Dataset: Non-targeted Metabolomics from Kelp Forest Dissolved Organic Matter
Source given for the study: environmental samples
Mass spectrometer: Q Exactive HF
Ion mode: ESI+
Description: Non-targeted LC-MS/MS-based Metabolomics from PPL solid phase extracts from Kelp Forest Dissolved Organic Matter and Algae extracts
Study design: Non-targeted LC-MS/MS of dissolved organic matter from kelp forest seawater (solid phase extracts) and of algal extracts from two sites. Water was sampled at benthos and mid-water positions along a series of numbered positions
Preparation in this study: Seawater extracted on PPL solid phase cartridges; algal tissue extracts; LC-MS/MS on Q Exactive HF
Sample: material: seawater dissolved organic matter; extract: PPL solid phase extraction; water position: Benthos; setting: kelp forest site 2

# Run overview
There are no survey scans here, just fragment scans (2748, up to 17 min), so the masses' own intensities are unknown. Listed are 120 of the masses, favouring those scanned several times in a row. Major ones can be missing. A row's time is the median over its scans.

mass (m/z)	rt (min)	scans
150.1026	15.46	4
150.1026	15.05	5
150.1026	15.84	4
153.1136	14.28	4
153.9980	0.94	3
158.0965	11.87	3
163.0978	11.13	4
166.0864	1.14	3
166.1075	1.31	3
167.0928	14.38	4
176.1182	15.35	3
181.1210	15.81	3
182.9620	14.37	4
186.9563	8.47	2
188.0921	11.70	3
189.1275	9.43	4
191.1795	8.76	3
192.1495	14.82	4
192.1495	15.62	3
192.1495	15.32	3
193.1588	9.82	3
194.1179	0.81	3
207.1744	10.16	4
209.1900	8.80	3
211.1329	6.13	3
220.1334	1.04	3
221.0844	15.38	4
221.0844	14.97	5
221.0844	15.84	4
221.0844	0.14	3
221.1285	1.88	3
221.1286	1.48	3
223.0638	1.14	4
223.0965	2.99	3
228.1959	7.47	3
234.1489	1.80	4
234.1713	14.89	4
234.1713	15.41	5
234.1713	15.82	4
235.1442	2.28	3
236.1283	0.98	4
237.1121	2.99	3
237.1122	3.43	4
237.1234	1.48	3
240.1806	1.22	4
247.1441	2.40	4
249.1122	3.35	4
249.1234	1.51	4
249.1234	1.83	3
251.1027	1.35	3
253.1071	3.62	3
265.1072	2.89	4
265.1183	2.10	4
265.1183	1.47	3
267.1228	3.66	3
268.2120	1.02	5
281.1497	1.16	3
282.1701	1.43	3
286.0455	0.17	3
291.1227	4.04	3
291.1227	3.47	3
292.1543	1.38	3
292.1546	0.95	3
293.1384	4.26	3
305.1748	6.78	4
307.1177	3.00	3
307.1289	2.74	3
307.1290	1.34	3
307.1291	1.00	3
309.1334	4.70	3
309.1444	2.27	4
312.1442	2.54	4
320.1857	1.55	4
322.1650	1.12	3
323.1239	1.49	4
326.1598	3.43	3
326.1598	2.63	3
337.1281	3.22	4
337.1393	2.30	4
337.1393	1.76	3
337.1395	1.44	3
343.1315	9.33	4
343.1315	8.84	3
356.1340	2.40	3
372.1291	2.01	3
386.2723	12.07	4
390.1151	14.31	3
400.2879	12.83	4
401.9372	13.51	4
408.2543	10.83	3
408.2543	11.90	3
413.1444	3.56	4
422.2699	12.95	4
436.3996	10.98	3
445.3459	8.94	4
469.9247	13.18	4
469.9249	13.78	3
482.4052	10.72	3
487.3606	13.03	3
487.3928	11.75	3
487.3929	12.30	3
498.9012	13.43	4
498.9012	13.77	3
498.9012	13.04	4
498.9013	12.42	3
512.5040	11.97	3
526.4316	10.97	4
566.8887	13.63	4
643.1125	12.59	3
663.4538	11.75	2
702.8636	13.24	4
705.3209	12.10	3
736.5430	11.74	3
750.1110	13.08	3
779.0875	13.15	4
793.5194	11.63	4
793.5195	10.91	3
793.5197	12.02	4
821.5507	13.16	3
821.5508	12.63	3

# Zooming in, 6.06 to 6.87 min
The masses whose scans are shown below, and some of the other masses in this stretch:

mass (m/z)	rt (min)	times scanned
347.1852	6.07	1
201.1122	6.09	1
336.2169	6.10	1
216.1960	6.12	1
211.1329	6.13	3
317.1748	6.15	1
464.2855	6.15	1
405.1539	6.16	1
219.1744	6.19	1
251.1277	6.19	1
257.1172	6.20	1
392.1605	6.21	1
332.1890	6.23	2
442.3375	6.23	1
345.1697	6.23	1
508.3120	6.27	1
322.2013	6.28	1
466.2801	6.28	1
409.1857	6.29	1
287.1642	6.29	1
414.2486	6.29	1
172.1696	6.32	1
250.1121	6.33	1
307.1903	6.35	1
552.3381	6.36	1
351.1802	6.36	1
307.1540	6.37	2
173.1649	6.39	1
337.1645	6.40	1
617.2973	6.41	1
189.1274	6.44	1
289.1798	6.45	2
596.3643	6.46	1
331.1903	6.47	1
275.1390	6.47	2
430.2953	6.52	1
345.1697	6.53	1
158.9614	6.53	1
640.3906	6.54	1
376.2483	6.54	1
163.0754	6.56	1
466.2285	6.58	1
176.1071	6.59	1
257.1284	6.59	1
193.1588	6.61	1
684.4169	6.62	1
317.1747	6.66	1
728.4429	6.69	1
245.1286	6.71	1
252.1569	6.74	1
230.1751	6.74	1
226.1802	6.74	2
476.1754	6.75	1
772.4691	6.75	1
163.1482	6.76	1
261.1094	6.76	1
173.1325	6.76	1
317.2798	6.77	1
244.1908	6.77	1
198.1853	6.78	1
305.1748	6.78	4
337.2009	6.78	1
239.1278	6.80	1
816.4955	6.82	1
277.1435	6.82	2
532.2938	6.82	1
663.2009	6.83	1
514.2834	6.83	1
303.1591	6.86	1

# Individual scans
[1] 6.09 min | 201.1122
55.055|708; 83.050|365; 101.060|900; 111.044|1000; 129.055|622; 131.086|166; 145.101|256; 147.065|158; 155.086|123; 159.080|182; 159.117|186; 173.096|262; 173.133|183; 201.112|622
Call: Ion formula C10H17O4+; adduct and structure open. (p = 1.00).
Peak assignments:
  201.112: precursor
  147.065: C6H11O4+ (C4H6 lost)
  129.055: C6H9O3+ (C4H8O lost)
  111.044: C6H7O2+ (C4H10O2 lost)
  101.060: C5H9O2+ (C5H8O2 lost)
  83.050: C5H7O+ (C5H10O3 lost)
  55.055: C4H7+ (C6H10O4 lost)

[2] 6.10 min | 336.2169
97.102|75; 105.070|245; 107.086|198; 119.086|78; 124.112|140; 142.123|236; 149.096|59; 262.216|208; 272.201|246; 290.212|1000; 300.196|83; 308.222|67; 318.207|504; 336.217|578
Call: Ion formula C19H30NO4+; adduct and structure open. (p = 1.00).
Peak assignments:
  336.217: precursor
  318.207: C19H28NO3+ (H2O lost)
  300.196: C19H26NO2+ (2 H2O lost)
  290.212: C18H28NO2+ (CH2O2 lost)
  272.201: C18H26NO+ (CH2O2 + H2O lost)
  262.216: C17H28NO+ (C2H2O3 lost)
  149.096: C10H13O+ (C9H17NO3 lost)
  142.123: C8H16NO+ (C11H14O3 lost)
  124.112: C8H14N+
  119.086: C9H11+
  107.086: C8H11+
  105.070: C8H9+
  97.102: C7H13+

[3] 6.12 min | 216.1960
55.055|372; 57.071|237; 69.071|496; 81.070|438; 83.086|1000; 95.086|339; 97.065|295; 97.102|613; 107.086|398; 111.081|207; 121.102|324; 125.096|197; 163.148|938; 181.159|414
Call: Ion formula C12H26NO2+; adduct and structure open. (p = 1.00). Likely class: Fatty Acyls.
Peak assignments:
  181.159: C12H21O+ (H2O + NH3 lost)
  163.148: C12H19+ (2 H2O + NH3 lost)
  121.102: C9H13+
  111.081: C7H11O+
  107.086: C8H11+
  97.102: C7H13+ (C5H13NO2 lost)
  97.065: C6H9O+
  95.086: C7H11+
  83.086: C6H11+ (C6H15NO2 lost)
  81.070: C6H9+
  69.071: C5H9+ (C7H17NO2 lost)
  57.071: C4H9+ (C8H17NO2 lost)
  55.055: C4H7+ (C8H19NO2 lost)

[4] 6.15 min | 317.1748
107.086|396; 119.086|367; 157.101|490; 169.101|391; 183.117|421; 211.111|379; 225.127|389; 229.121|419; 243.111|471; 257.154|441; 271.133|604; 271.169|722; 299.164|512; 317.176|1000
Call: C19H25O4+; most likely C19H24O4 as [M+H]+. No structure assigned. (p = 0.73).
Peak assignments:
  317.176: precursor
  299.164: C19H23O3+ (H2O lost)
  271.169: C18H23O2+ (CH2O2 lost)
  271.133: C17H19O3+ (C2H6O lost)
  257.154: C17H21O2+ (C2H4O2 lost)
  183.117: C14H15+ (C5H10O4 lost)
  169.101: C13H13+ (C6H12O4 lost)
  157.101: C12H13+ (C7H12O4 lost)
  119.086: C9H11+ (C10H14O4 lost)
  107.086: C8H11+

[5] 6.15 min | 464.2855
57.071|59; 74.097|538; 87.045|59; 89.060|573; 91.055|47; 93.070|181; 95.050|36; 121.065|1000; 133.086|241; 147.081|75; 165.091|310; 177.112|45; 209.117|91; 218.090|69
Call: Ion formula C22H42NO9+; adduct and structure open. (p = 0.92). Likely class: Phenol ethers.
Peak assignments:
  209.117: C12H17O3+
  177.112: C8H17O4+
  165.091: C10H13O2+
  147.081: C10H11O+
  133.086: C6H13O3+
  121.065: C8H9O+
  93.070: C7H9+
  91.055: C7H7+
  89.060: C4H9O2+
  87.045: C4H7O2+
  57.071: C4H9+

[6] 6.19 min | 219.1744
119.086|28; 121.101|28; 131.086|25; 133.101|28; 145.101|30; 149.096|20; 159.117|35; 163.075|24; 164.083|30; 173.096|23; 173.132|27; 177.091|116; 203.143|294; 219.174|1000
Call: Ion formula C15H23O+; adduct and structure open. (p = 0.94).
Peak assignments:
  219.174: precursor
  203.143: C14H19O+ (CH4 lost)
  173.132: C13H17+ (C2H6O lost)
  159.117: C12H15+ (C3H8O lost)
  149.096: C10H13O+ (C5H10 lost)
  145.101: C11H13+ (C4H10O lost)
  133.101: C10H13+ (C5H10O lost)
  131.086: C10H11+ (C5H12O lost)
  121.101: C9H13+ (C6H10O lost)
  119.086: C9H11+ (C6H12O lost)

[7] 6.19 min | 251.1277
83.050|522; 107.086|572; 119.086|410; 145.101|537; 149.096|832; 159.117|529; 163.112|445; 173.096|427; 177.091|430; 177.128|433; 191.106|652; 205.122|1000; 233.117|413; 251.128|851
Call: Ion formula C14H19O4+; adduct and structure open. (p = 1.00).
Peak assignments:
  251.128: precursor
  205.122: C13H17O2+ (CH2O2 lost)
  191.106: C12H15O2+ (C2H4O2 lost)
  177.128: C12H17O+ (C2H2O3 lost)
  177.091: C11H13O2+ (C3H6O2 lost)
  173.096: C12H13O+ (C2H6O3 lost)
  163.112: C11H15O+ (C3H4O3 lost)
  159.117: C12H15+ (C2H4O4 lost)
  149.096: C10H13O+ (C4H6O3 lost)
  145.101: C11H13+ (C3H6O4 lost)
  119.086: C9H11+ (C5H8O4 lost)
  107.086: C8H11+ (C6H8O4 lost)
  83.050: C5H7O+ (C9H12O3 lost)

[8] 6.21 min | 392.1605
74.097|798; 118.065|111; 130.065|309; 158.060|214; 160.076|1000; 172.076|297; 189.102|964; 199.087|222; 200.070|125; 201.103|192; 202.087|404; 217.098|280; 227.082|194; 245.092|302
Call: C22H22N3O4+; most likely C22H21N3O4 as [M+H]+. No structure assigned. (p = 0.92).
Ranked candidates for C22H21N3O4 [M+H]+:
  N#CCCOc1ccc(C2OC(c3c[nH]c4ccccc34)C(=O)NC2CO)cc1: 0.22
  N#CCCOc1ccc(C(O)C2COC(c3c[nH]c4ccccc34)C(=O)N2)cc1: 0.13
  not listed: 0.65
Peak assignments:
  245.092: C13H13N2O3+ (C9H9NO lost)
  227.082: C13H11N2O2+ (C9H11NO2 lost)
  217.098: C12H13N2O2+ (C10H9NO2 lost)
  202.087: C12H12NO2+ (C10H10N2O2 lost)
  201.103: C12H13N2O+ (C10H9NO3 lost)
  200.070: C12H10NO2+ (C10H12N2O2 lost)
  199.087: C12H11N2O+ (C10H11NO3 lost)
  189.102: C11H13N2O+
  172.076: C11H10NO+
  160.076: C10H10NO+
  158.060: C10H8NO+
  130.065: C9H8N+
  118.065: C8H8N+
  74.097: C4H12N+

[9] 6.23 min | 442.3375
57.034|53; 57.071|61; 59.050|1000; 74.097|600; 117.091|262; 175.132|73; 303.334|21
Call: Ion formula C21H48NO8+; adduct and structure open. (p = 0.93). Likely class: Organooxygen compounds.
Peak assignments:
  175.132: C9H19O3+
  117.091: C6H13O2+
  59.050: C3H7O+
  57.071: C4H9+
  57.034: C3H5O+

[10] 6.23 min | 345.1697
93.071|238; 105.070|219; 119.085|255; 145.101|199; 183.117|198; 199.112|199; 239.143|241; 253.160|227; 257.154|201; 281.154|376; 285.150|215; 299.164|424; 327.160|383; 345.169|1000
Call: Ion formula C20H25O5+; adduct and structure open. (p = 1.00).
Peak assignments:
  345.169: precursor
  327.160: C20H23O4+ (H2O lost)
  299.164: C19H23O3+ (CH2O2 lost)
  285.150: C18H21O3+ (C2H4O2 lost)
  281.154: C19H21O2+ (CH2O2 + H2O lost)
  257.154: C17H21O2+ (C3H4O3 lost)
  253.160: C18H21O+ (C2H4O4 lost)
  239.143: C17H19O+ (C3H6O4 lost)
  199.112: C14H15O+ (C6H10O4 lost)
  183.117: C14H15+ (C6H10O5 lost)
  145.101: C11H13+
  119.085: C9H11+
  105.070: C8H9+
  93.071: C7H9+

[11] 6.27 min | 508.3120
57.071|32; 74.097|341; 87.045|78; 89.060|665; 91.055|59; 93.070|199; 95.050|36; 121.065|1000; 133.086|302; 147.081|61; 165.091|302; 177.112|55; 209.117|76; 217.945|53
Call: Ion formula C24H46NO10+; adduct and structure open. (p = 1.00). Likely class: Phenol ethers.
Peak assignments:
  209.117: C12H17O3+
  177.112: C8H17O4+
  165.091: C10H13O2+
  147.081: C10H11O+
  133.086: C6H13O3+
  121.065: C8H9O+
  93.070: C7H9+
  91.055: C7H7+
  89.060: C4H9O2+
  87.045: C4H7O2+

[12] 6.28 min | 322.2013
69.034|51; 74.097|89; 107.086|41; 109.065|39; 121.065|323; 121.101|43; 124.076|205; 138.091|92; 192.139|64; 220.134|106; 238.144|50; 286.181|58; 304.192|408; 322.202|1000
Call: Ion formula C18H28NO4+; adduct and structure open. (p = 0.99).
Peak assignments:
  322.202: precursor
  304.192: C18H26NO3+ (H2O lost)
  286.181: C18H24NO2+ (2 H2O lost)
  238.144: C13H20NO3+ (C5H8O lost)
  220.134: C13H18NO2+ (C5H10O2 lost)
  192.139: C12H18NO+ (C6H10O3 lost)
  138.091: C8H12NO+ (C10H16O3 lost)
  124.076: C7H10NO+ (C11H18O3 lost)
  121.101: C9H13+
  121.065: C8H9O+
  109.065: C7H9O+
  107.086: C8H11+
  74.097: C4H12N+
  69.034: C4H5O+

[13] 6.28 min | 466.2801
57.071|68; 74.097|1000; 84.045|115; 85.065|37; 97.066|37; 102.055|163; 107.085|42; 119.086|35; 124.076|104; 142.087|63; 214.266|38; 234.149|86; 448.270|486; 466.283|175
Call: Best ion formula, uncertain: C25H40NO7+. (p = 0.67).
Peak assignments:
  466.283: precursor
  448.270: C25H38NO6+ (H2O lost)
  234.149: C14H20NO2+
  142.087: C7H12NO2+
  124.076: C7H10NO+
  107.085: C8H11+
  102.055: C4H8NO2+
  84.045: C4H6NO+
  74.097: C4H12N+
  57.071: C4H9+

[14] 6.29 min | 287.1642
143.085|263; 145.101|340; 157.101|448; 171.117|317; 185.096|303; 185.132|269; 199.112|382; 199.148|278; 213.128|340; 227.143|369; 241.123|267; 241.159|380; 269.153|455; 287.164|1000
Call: Ion formula C18H23O3+; adduct and structure open. (p = 1.00).
Peak assignments:
  287.164: precursor
  269.153: C18H21O2+ (H2O lost)
  241.159: C17H21O+ (CH2O2 lost)
  241.123: C16H17O2+ (C2H6O lost)
  227.143: C16H19O+ (C2H4O2 lost)
  213.128: C15H17O+ (C3H6O2 lost)
  199.148: C15H19+ (C3H4O3 lost)
  199.112: C14H15O+ (C4H8O2 lost)
  185.132: C14H17+ (C4H6O3 lost)
  185.096: C13H13O+ (C5H10O2 lost)
  171.117: C13H15+ (C5H8O3 lost)
  157.101: C12H13+ (C6H10O3 lost)
  145.101: C11H13+ (C7H10O3 lost)
  143.085: C11H11+ (C7H12O3 lost)

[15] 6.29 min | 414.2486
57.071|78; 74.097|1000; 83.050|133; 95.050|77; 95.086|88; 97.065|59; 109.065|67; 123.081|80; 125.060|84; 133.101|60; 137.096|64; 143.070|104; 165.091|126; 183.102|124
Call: Ion formula C21H36NO7+; adduct and structure open. (p = 0.99).
Peak assignments:
  183.102: C10H15O3+
  165.091: C10H13O2+
  143.070: C7H11O3+
  137.096: C9H13O+
  133.101: C10H13+
  125.060: C7H9O2+
  123.081: C8H11O+
  109.065: C7H9O+
  97.065: C6H9O+
  95.086: C7H11+
  95.050: C6H7O+
  83.050: C5H7O+
  74.097: C4H12N+
  57.071: C4H9+

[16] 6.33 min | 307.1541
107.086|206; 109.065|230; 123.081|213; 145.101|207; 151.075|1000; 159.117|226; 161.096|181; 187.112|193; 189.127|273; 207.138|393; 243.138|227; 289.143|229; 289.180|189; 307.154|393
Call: Ion formula C17H23O5+; adduct and structure open. (p = 1.00).
Peak assignments:
  307.154: precursor
  289.143: C17H21O4+ (H2O lost)
  243.138: C16H19O2+ (CH2O2 + H2O lost)
  207.138: C13H19O2+ (C4H4O3 lost)
  189.127: C13H17O+ (C4H6O4 lost)
  187.112: C13H15O+ (C4H8O4 lost)
  161.096: C11H13O+ (C6H10O4 lost)
  159.117: C12H15+ (C5H8O5 lost)
  151.075: C9H11O2+ (C8H12O3 lost)
  145.101: C11H13+ (C6H10O5 lost)
  123.081: C8H11O+ (C9H12O4 lost)
  109.065: C7H9O+ (C10H14O4 lost)
  107.086: C8H11+

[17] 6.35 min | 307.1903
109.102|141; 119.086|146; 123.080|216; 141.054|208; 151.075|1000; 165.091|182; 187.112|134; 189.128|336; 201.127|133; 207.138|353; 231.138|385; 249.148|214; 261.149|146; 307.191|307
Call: Ion formula C18H27O4+; adduct and structure open. (p = 1.00).
Peak assignments:
  307.191: precursor
  261.149: C16H21O3+ (C2H6O lost)
  249.148: C15H21O3+ (C3H6O lost)
  231.138: C15H19O2+ (C3H8O2 lost)
  207.138: C13H19O2+ (C5H8O2 lost)
  201.127: C14H17O+ (C4H10O3 lost)
  189.128: C13H17O+ (C5H10O3 lost)
  187.112: C13H15O+ (C5H12O3 lost)
  165.091: C10H13O2+ (C8H14O2 lost)
  151.075: C9H11O2+ (C9H16O2 lost)
  141.054: C7H9O3+ (C11H18O lost)
  123.080: C8H11O+ (C10H16O3 lost)
  119.086: C9H11+ (C9H16O4 lost)
  109.102: C8H13+ (C10H14O4 lost)

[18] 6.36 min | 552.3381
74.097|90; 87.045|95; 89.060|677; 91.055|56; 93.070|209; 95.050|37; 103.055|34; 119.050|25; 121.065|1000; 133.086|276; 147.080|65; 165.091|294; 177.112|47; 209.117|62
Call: [M+NH4]+ of C26H46O11, probably OCCOCCOCCOCCOCCOCCOCCOCCOCCOCCOc1ccccc1. (p = 0.74). Likely class: Phenol ethers.
Ranked candidates for C26H46O11 [M+NH4]+:
  OCCOCCOCCOCCOCCOCCOCCOCCOCCOCCOc1ccccc1: 0.74
  not listed: 0.26
Peak assignments:
  209.117: C12H17O3+
  177.112: C8H17O4+
  165.091: C10H13O2+
  147.080: C10H11O+
  133.086: C6H13O3+
  121.065: C8H9O+
  93.070: C7H9+
  91.055: C7H7+
  89.060: C4H9O2+
  87.045: C4H7O2+

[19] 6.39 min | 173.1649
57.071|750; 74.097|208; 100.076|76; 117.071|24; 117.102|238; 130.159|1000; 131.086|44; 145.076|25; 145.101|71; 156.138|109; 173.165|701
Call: C9H21N2O+; most likely C9H20N2O as [M+H]+. No structure assigned. (p = 1.00). Likely class: Organic carbonic acids and derivatives.
Ranked candidates for C9H20N2O [M+H]+:
  1,1-dibutylurea, CCCCN(CCCC)C(N)=O: 0.26
  not listed: 0.74
Peak assignments:
  173.165: precursor
  156.138: C9H18NO+ (NH3 lost)
  130.159: C8H20N+ (HNCO lost)
  117.102: C5H13N2O+ (C4H8 lost)
  100.076: C5H10NO+ (C4H11N lost)
  74.097: C4H12N+ (C5H9NO lost)
  57.071: C4H9+ (C5H12N2O lost)

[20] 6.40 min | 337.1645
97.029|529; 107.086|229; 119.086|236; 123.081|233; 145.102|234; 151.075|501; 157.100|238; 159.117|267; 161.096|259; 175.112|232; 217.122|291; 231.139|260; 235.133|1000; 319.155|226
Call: Ion formula C18H25O6+; adduct and structure open. (p = 1.00).
Peak assignments:
  319.155: C18H23O5+ (H2O lost)
  235.133: C14H19O3+ (C4H6O3 lost)
  231.139: C15H19O2+ (C3H6O4 lost)
  217.122: C14H17O2+ (C4H8O4 lost)
  175.112: C12H15O+ (C6H10O5 lost)
  161.096: C11H13O+ (C7H12O5 lost)
  159.117: C12H15+ (C6H10O6 lost)
  151.075: C9H11O2+ (C9H14O4 lost)
  145.102: C11H13+ (C7H12O6 lost)
  123.081: C8H11O+
  119.086: C9H11+
  107.086: C8H11+
  97.029: C5H5O2+

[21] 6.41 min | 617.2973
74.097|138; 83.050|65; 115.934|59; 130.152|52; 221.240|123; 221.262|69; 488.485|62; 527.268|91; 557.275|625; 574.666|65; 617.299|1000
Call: Fragments with one fitting formula: 83.050 C5H7O+, 74.097 C4H12N+.

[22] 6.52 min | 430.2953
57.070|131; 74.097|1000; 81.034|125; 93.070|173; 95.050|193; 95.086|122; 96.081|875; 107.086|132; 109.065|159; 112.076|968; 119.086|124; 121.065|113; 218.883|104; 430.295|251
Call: Ion formula C26H40NO4+; adduct and structure open. (p = 1.00).
Peak assignments:
  430.295: precursor
  121.065: C8H9O+
  119.086: C9H11+
  112.076: C6H10NO+
  109.065: C7H9O+
  107.086: C8H11+
  96.081: C6H10N+
  95.086: C7H11+
  95.050: C6H7O+
  93.070: C7H9+
  81.034: C5H5O+
  74.097: C4H12N+
  57.070: C4H9+

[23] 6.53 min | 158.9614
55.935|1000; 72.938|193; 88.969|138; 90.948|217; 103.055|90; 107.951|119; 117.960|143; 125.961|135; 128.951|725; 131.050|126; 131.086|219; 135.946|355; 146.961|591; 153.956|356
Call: Likely salt cluster ion. (p = 0.80)

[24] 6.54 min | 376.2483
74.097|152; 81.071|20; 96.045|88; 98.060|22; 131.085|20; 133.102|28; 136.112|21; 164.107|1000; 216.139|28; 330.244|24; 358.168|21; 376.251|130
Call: Ion formula C22H34NO4+; adduct and structure open. (p = 1.00).
Peak assignments:
  376.251: precursor
  164.107: C10H14NO+
  96.045: C5H6NO+
  74.097: C4H12N+

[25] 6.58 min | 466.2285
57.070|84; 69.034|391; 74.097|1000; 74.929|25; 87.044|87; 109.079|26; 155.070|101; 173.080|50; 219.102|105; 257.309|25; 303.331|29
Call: Ion formula C20H36NO11+; adduct and structure open. (p = 0.99). Likely class: Carboxylic acids and derivatives.
Peak assignments:
  219.102: C13H15O3+
  155.070: C8H11O3+
  87.044: C4H7O2+
  69.034: C4H5O+
  57.070: C4H9+

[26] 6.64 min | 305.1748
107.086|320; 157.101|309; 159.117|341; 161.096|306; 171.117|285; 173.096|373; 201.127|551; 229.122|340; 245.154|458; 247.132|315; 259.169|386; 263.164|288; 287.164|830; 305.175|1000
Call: Ion formula C18H25O4+; adduct and structure open. (p = 1.00).
Peak assignments:
  305.175: precursor
  287.164: C18H23O3+ (H2O lost)
  259.169: C17H23O2+ (CH2O2 lost)
  245.154: C16H21O2+ (C2H4O2 lost)
  229.122: C15H17O2+ (C3H8O2 lost)
  201.127: C14H17O+ (C4H8O3 lost)
  173.096: C12H13O+ (C6H12O3 lost)
  171.117: C13H15+ (C5H10O4 lost)
  161.096: C11H13O+ (C7H12O3 lost)
  159.117: C12H15+ (C6H10O4 lost)
  157.101: C12H13+ (C6H12O4 lost)
  107.086: C8H11+ (C10H14O4 lost)

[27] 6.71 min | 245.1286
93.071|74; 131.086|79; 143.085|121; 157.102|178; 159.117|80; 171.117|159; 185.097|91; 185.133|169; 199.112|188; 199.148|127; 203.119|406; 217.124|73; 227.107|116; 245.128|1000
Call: Best ion formula, uncertain: C14H17N2O2+. The call may need more than this one scan. (p = 0.62).
Peak assignments:
  245.128: precursor
  203.119: C12H15N2O+ (C2H2O lost)
  185.097: C13H13O+ (CH4N2O lost)
  171.117: C13H15+ (CH2N2O2 lost)
  159.117: C12H15+ (C2H2N2O2 lost)
  157.102: C12H13+ (C2H4N2O2 lost)
  143.085: C11H11+ (C3H6N2O2 lost)
  131.086: C10H11+ (C4H6N2O2 lost)
  93.071: C7H9+ (C7H8N2O2 lost)

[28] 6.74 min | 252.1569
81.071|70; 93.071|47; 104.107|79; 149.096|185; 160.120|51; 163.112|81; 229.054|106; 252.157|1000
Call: C12H23NNaO3+; most likely C12H23NO3 as [M+Na]+. No structure assigned. This ion alone may not settle the call. (p = 0.93).
Peak assignments:
  252.157: precursor
  163.112: C11H15O+
  149.096: C10H13O+
  104.107: C5H14NO+ (C7H9NaO2 lost)
  93.071: C7H9+
  81.071: C6H9+ (C6H14NNaO3 lost)

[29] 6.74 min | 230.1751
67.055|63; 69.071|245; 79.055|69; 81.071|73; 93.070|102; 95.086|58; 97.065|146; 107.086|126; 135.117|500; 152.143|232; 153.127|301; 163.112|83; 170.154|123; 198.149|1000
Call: Elutes with scan 28, and together they fit one molecule, C12H23NO3, as [M+Na]+ there and [M+H]+ here. The ion is then C12H24NO3+.
Peak assignments:
  198.149: C11H20NO2+ (CH4O lost)
  170.154: C10H20NO+ (C2H4O2 lost)
  163.112: C11H15O+
  153.127: C10H17O+ (C2H7NO2 lost)
  152.143: C10H18N+ (C2H6O3 lost)
  135.117: C10H15+
  107.086: C8H11+
  97.065: C6H9O+ (C6H15NO2 lost)
  95.086: C7H11+ (C5H13NO3 lost)
  93.070: C7H9+
  81.071: C6H9+ (C6H15NO3 lost)
  79.055: C6H7+
  69.071: C5H9+ (C7H15NO3 lost)
  67.055: C5H7+ (C7H17NO3 lost)

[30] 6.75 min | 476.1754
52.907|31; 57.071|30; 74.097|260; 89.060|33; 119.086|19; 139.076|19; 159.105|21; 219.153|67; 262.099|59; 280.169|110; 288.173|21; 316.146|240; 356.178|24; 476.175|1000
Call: Fragments with one fitting formula: 139.076 C8H11O2+, 119.086 C9H11+, 89.060 C4H9O2+, 74.097 C4H12N+.

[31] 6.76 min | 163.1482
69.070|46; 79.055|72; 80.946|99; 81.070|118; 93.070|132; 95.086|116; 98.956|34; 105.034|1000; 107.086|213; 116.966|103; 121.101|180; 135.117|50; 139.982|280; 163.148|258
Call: Ion formula C12H19+; adduct and structure open. Much of the strong signal is not assigned to this ion.

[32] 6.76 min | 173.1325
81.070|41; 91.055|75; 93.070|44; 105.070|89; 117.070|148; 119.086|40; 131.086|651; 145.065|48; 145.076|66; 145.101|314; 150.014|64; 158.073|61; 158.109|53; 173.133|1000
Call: Ion formula C13H17+; adduct and structure open. (p = 0.99).
Peak assignments:
  173.133: precursor
  145.101: C11H13+ (C2H4 lost)
  131.086: C10H11+ (C3H6 lost)
  119.086: C9H11+ (C4H6 lost)
  117.070: C9H9+ (C4H8 lost)
  105.070: C8H9+ (C5H8 lost)
  93.070: C7H9+ (C6H8 lost)
  91.055: C7H7+ (C6H10 lost)
  81.070: C6H9+ (C7H8 lost)

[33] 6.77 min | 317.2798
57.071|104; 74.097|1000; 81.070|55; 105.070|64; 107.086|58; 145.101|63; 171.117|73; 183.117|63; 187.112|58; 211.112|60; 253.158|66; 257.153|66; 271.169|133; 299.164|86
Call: Fragments with one fitting formula: 107.086 C8H11+, 105.070 C8H9+, 81.070 C6H9+, 74.097 C4H12N+. Formula candidates: C17H37N2O3+, score 0.40.

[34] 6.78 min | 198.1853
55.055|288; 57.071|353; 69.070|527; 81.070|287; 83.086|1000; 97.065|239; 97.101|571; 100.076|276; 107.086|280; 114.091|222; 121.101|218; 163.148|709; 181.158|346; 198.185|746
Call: Ion formula C12H24NO+; adduct and structure open. (p = 1.00). Likely class: Fatty Acyls.
Peak assignments:
  198.185: precursor
  163.148: C12H19+ (H2O + NH3 lost)
  121.101: C9H13+
  114.091: C6H12NO+ (C6H12 lost)
  107.086: C8H11+
  100.076: C5H10NO+ (C7H14 lost)
  97.101: C7H13+ (C5H11NO lost)
  97.065: C6H9O+ (C6H15N lost)
  83.086: C6H11+ (C6H13NO lost)
  81.070: C6H9+ (C6H15NO lost)
  69.070: C5H9+ (C7H15NO lost)
  57.071: C4H9+ (C8H15NO lost)
  55.055: C4H7+ (C8H17NO lost)

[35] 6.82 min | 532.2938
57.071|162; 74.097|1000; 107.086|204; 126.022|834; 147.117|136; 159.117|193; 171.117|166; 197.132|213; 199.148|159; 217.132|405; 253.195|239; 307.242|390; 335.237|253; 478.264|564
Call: C26H46NO8S+; most likely C26H45NO8S as [M+H]+. No structure assigned. (p = 0.92).
Peak assignments:
  478.264: C26H40NO5S+ (3 H2O lost)
  197.132: C15H17+
  171.117: C13H15+
  159.117: C12H15+
  147.117: C11H15+
  126.022: C2H8NO3S+
  107.086: C8H11+
  74.097: C4H12N+
  57.071: C4H9+

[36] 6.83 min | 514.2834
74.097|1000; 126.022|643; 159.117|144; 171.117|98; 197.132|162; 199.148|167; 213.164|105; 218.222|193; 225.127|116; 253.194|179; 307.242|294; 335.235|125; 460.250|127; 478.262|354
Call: Comes out with scan 35, and the two masses fit one molecule, C26H45NO8S, as [M+H]+ there and [M+H-H2O]+ here. That would make the ion C26H44NO7S+.
Peak assignments:
  478.262: C26H40NO5S+ (2 H2O lost)
  460.250: C23H40O7S+•
  307.242: C23H31+
  213.164: C16H21+
  197.132: C15H17+
  171.117: C13H15+
  159.117: C12H15+
  126.022: C2H8NO3S+
  74.097: C4H12N+

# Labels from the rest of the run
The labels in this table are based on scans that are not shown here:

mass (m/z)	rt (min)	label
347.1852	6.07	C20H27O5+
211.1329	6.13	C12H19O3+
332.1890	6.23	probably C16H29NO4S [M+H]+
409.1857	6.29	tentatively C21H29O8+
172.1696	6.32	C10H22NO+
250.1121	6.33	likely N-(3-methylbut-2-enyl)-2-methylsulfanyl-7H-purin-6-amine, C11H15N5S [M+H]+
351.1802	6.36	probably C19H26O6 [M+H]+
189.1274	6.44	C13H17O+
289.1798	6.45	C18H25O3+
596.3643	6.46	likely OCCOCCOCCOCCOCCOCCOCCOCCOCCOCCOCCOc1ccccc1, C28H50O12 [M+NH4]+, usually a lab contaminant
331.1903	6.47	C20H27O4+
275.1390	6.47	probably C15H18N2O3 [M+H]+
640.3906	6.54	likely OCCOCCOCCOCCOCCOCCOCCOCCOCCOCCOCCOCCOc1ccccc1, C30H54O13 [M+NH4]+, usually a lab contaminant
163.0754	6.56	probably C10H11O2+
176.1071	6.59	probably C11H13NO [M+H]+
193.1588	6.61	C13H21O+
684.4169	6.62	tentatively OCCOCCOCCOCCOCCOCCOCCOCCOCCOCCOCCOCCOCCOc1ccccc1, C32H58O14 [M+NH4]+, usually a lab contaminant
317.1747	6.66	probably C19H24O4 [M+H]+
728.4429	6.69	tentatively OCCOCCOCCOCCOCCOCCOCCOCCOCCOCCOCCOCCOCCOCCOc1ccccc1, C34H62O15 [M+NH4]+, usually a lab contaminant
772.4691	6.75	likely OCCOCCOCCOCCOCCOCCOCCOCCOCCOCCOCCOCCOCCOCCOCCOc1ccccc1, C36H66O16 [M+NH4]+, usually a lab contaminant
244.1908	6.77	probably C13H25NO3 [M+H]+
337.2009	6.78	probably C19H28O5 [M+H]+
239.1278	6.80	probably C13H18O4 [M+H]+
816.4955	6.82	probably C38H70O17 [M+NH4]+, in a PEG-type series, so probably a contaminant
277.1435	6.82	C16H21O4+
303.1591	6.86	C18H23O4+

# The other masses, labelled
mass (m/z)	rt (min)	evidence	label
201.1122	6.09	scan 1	C10H17O4+
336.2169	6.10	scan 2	C19H30NO4+
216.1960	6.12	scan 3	C12H26NO2+
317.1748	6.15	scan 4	probably C19H24O4 [M+H]+
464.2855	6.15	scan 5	C22H42NO9+, in a PEG-type series, so probably a contaminant
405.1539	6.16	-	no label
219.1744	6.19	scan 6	C15H23O+
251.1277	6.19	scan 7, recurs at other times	C14H19O4+ (perhaps background, or a peak's tail)
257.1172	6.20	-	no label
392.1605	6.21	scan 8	probably C22H21N3O4 [M+H]+
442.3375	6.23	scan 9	C21H48NO8+
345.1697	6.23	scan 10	C20H25O5+
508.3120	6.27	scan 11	C24H46NO10+, in a PEG-type series, so probably a contaminant
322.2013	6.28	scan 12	C18H28NO4+
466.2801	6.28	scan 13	tentatively C25H40NO7+
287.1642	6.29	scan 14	C18H23O3+
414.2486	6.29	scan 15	C21H36NO7+
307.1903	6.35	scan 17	C18H27O4+
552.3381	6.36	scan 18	likely OCCOCCOCCOCCOCCOCCOCCOCCOCCOCCOc1ccccc1, C26H46O11 [M+NH4]+, usually a lab contaminant
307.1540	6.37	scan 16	C17H23O5+
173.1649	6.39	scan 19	probably C9H20N2O [M+H]+
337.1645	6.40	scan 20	C18H25O6+
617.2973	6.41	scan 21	no label
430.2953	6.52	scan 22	C26H40NO4+
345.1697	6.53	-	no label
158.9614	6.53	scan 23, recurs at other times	probably a salt cluster ion (perhaps background, or a peak's tail)
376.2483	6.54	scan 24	C22H34NO4+
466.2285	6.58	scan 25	C20H36NO11+
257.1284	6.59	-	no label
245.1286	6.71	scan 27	tentatively C14H17N2O2+
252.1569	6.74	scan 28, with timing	probably [M+Na]+ of the molecule that gives 230.1751 (C12H23NO3)
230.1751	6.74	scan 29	probably C12H23NO3 [M+H]+
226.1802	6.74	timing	probably [M+H-H2O]+ of the molecule that gives 244.1908 (C13H25NO3)
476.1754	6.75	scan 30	no label
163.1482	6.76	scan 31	probably C12H19+ (the spectrum may be mixed)
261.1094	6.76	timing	probably [M+Na]+ of the molecule that gives 239.1278 (C13H18O4)
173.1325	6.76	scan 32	C13H17+
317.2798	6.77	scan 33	no label
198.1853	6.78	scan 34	C12H24NO+
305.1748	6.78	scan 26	C18H25O4+
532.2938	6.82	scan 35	probably C26H45NO8S [M+H]+
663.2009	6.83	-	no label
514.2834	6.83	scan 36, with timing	probably [M+H-H2O]+ of the molecule that gives 532.2938 (C26H45NO8S)

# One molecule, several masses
- At 6.74 min, 2 masses probably come from one molecule, C12H23NO3: 230.1751 [M+H]+ and 252.1569 [M+Na]+.
- At 6.77 min, 2 masses probably come from one molecule, C13H25NO3: 244.1908 [M+H]+ and 226.1802 [M+H-H2O]+.
- At 6.80 min, 2 masses probably come from one molecule, C13H18O4: 239.1278 [M+H]+ and 261.1094 [M+Na]+.
- At 6.82 min, 2 masses probably come from one molecule, C26H45NO8S: 532.2938 [M+H]+ and 514.2834 [M+H-H2O]+.